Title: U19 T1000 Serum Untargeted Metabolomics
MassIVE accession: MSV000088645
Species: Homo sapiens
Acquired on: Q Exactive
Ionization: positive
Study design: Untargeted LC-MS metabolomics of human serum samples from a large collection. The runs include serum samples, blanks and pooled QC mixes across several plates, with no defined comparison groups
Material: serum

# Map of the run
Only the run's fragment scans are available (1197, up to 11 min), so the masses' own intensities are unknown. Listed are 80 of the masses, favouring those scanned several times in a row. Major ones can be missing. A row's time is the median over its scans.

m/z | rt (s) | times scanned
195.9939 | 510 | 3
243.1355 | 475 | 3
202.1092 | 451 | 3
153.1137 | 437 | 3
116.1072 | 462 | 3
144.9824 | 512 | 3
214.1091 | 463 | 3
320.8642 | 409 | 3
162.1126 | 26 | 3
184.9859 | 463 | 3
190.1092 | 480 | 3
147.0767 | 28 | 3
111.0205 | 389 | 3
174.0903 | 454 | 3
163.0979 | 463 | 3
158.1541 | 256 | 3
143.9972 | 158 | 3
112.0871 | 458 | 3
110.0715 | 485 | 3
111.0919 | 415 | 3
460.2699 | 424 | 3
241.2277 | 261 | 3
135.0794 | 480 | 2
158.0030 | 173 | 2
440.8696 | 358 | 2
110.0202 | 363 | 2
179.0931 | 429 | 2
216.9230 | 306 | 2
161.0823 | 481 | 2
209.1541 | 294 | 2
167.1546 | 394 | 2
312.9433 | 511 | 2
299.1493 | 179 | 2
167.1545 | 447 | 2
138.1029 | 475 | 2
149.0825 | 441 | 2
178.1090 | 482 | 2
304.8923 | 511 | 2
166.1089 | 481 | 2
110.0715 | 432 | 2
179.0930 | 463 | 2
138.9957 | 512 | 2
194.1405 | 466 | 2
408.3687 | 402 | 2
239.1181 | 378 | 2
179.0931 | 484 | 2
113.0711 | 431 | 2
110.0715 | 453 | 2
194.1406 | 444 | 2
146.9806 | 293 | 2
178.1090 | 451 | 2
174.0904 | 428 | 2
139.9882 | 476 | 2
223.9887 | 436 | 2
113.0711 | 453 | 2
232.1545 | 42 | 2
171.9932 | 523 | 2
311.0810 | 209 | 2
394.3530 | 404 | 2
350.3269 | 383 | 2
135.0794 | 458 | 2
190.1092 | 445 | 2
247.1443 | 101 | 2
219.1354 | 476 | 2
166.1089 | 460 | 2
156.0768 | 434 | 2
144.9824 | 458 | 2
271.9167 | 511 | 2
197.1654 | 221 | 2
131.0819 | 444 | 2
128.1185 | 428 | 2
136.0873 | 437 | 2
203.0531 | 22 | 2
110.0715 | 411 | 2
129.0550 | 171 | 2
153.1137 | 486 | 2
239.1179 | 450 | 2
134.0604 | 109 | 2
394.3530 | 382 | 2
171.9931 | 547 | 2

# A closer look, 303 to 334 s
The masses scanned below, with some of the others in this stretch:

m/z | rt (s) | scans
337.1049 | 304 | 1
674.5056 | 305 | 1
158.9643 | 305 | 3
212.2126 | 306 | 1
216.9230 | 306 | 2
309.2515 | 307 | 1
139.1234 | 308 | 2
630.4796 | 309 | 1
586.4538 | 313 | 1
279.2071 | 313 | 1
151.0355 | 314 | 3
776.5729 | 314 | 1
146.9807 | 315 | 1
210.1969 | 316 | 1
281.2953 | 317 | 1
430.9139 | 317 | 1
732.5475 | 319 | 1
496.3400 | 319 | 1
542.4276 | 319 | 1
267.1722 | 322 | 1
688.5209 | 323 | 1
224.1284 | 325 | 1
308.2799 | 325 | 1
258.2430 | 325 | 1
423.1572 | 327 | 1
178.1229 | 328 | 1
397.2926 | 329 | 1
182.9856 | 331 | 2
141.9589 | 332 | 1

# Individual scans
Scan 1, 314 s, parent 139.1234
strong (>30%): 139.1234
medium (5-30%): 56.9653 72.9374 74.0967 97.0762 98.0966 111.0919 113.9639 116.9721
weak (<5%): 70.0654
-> Tentative composition C8H15N2+. A better scan would help confirm this.

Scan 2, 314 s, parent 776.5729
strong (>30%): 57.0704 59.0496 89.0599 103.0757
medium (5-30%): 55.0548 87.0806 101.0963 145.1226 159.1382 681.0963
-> C38H82NO14+; most likely C38H78O14 as [M+NH4]+. No structure assigned. Estimated probability 0.77.
Annotated peaks: 55.0548: C4H7+; 57.0704: C4H9+; 59.0496: C3H7O+; 87.0806: C5H11O+; 89.0599: C4H9O2+; 101.0963: C6H13O+; 103.0757: C5H11O2+; 145.1226: C8H17O2+; 159.1382: C9H19O2+

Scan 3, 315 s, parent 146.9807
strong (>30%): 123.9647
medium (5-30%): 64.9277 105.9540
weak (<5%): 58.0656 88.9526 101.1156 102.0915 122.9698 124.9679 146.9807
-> Likely inorganic or metal-containing ion. Estimated probability 0.80.

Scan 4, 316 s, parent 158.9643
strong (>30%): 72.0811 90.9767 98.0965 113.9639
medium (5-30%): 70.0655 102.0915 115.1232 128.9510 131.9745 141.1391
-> Likely salt cluster ion. A better scan would help confirm this. Estimated probability 0.78.

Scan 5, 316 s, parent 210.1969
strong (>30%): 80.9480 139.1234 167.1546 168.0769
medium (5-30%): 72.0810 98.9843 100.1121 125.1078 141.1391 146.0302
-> Tentative composition C12H24N3+. Estimated probability 0.58.
Annotated peaks: 72.0810: C4H10N+ (loss of C8H14N2); 100.1121: C6H14N+ (loss of C6H10N2); 125.1078: C7H13N2+ (loss of C5H11N); 139.1234: C8H15N2+ (loss of C4H9N); 141.1391: C8H17N2+ (loss of C4H7N); 167.1546: C10H19N2+ (loss of C2H5N)

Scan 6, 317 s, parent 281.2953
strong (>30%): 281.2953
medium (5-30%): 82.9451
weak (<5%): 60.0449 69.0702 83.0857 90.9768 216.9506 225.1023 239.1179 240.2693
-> Low-mass fragments fit 83.0857 C6H11+, 69.0702 C5H9+, 60.0449 C2H6NO+.

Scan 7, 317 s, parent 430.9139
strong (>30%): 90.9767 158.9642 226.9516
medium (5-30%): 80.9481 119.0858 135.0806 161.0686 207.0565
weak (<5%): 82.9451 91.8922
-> Likely salt cluster ion. Estimated probability 0.84.

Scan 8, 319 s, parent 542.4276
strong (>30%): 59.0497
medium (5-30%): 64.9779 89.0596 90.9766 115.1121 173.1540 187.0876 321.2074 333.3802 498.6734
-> Low-mass fragments fit 173.1540 C10H21O2+, 115.1121 C7H15O+, 89.0596 C4H9O2+, 59.0497 C3H7O+.

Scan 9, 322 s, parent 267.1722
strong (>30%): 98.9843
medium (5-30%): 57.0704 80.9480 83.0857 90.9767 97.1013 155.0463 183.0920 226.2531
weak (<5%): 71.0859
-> Tentatively Tributyl phosphate, CCCCOP(=O)(OCCCC)OCCCC (C12H27O4P, [M+H]+). Estimated probability 0.59. Class: Organic phosphoric acids and derivatives.
Chance of each structure for C12H27O4P [M+H]+: Tributyl phosphate, CCCCOP(=O)(OCCCC)OCCCC, p=59%; Triisobutyl phosphate, CC(C)COP(=O)(OCC(C)C)OCC(C)C, p=6%; not listed, p=35%
Annotated peaks: 57.0704: C4H9+; 71.0859: C5H11+ (loss of C7H17O4P); 83.0857: C6H11+; 97.1013: C7H13+; 98.9843: H4O4P+ (loss of C12H24); 155.0463: C4H12O4P+ (loss of C8H16)

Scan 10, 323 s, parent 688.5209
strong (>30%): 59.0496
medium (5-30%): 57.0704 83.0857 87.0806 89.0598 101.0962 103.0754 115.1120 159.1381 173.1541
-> C34H74NO12+; most likely C34H70O12 as [M+NH4]+. No structure assigned. Estimated probability 0.89. Class: Organooxygen compounds.
Annotated peaks: 57.0704: C4H9+; 59.0496: C3H7O+; 83.0857: C6H11+; 87.0806: C5H11O+; 89.0598: C4H9O2+; 101.0962: C6H13O+; 103.0754: C5H11O2+; 115.1120: C7H15O+; 159.1381: C9H19O2+; 173.1541: C10H21O2+

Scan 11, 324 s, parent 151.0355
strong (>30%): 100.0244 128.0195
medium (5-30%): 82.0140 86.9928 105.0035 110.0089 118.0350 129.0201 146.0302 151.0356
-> Probably not a sample metabolite as such: magnesium adduct ion, MgC5H7N2O2+. Estimated probability 0.79.

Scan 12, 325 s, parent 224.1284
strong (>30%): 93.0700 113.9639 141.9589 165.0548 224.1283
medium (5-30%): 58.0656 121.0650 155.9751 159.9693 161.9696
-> The ion is C12H18NO3+.

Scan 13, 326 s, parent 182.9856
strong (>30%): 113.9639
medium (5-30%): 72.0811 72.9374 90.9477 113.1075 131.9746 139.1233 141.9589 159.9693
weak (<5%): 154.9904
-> Likely inorganic or metal-containing ion. Estimated probability 0.80.

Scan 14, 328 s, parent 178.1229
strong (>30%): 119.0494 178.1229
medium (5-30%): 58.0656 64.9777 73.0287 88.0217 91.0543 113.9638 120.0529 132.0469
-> The ion is C11H16NO+. A better scan would help confirm this. Estimated probability 0.98.
Chance of each structure for C11H16NO [M]+: trimethyl(phenacyl)azanium, C[N+](C)(C)CC(=O)c1ccccc1, p=23%; (2-formylphenyl)methyl-trimethylazanium, C[N+](C)(C)Cc1ccccc1C=O, p=18%; (3-formylphenyl)methyl-trimethylazanium, C[N+](C)(C)Cc1cccc(C=O)c1, p=12%; [(E)-2-(4-hydroxyphenyl)ethenyl]-trimethylazanium, C[N+](C)(C)C=Cc1ccc(O)cc1, p=11%; (4-formylphenyl)methyl-trimethylazanium, C[N+](C)(C)Cc1ccc(C=O)cc1, p=4%; not listed, p=32%
Annotated peaks: 58.0656: C3H8N+ (loss of C8H8O); 91.0543: C7H7+ (loss of C4H9NO); 119.0494: C8H7O+ (loss of C3H9N); 178.1229: precursor

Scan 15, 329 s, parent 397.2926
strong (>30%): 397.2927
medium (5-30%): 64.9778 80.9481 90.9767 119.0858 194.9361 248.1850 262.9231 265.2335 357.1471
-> Low-mass fragments fit 119.0858 C9H11+.

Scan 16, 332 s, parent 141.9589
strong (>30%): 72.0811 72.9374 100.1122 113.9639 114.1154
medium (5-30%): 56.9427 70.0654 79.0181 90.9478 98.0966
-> Losses from the precursor: CO to 113.9639.

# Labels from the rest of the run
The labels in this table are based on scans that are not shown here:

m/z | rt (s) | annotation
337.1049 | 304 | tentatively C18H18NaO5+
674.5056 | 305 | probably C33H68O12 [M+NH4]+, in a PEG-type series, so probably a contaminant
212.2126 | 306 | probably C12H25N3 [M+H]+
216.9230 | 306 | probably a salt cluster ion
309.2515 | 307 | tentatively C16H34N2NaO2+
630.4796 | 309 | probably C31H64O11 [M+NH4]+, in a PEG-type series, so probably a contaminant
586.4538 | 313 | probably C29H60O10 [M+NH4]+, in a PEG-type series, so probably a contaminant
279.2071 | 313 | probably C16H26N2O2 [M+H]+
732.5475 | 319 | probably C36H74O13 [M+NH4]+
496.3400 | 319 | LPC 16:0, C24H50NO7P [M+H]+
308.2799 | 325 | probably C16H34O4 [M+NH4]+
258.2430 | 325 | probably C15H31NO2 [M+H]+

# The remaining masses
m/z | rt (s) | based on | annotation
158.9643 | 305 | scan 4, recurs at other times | probably a salt cluster ion (perhaps background, or a peak's tail)
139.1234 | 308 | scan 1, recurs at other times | tentatively C8H15N2+ (perhaps background, or a peak's tail)
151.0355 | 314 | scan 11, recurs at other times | probably a magnesium adduct ion (perhaps background, or a peak's tail)
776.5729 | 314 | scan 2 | probably C38H78O14 [M+NH4]+
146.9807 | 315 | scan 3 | probably an inorganic or metal-containing ion
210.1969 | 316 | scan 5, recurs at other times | tentatively C12H24N3+ (perhaps background, or a peak's tail)
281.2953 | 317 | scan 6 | unassigned
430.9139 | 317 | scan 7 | probably a salt cluster ion
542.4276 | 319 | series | likely an ethoxylated polymer, in a series 44.026 Da apart in neutral mass
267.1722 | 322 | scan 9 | tentatively Tributyl phosphate, C12H27O4P [M+H]+, usually a lab contaminant
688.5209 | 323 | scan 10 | probably C34H70O12 [M+NH4]+
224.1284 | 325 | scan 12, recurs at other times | probably C12H18NO3+ (perhaps background, or a peak's tail)
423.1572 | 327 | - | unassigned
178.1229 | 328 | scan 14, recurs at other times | probably C11H16NO+ (perhaps background, or a peak's tail)
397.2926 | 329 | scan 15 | unassigned
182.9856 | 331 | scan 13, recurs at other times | probably an inorganic or metal-containing ion (perhaps background, or a peak's tail)
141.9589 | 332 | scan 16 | unassigned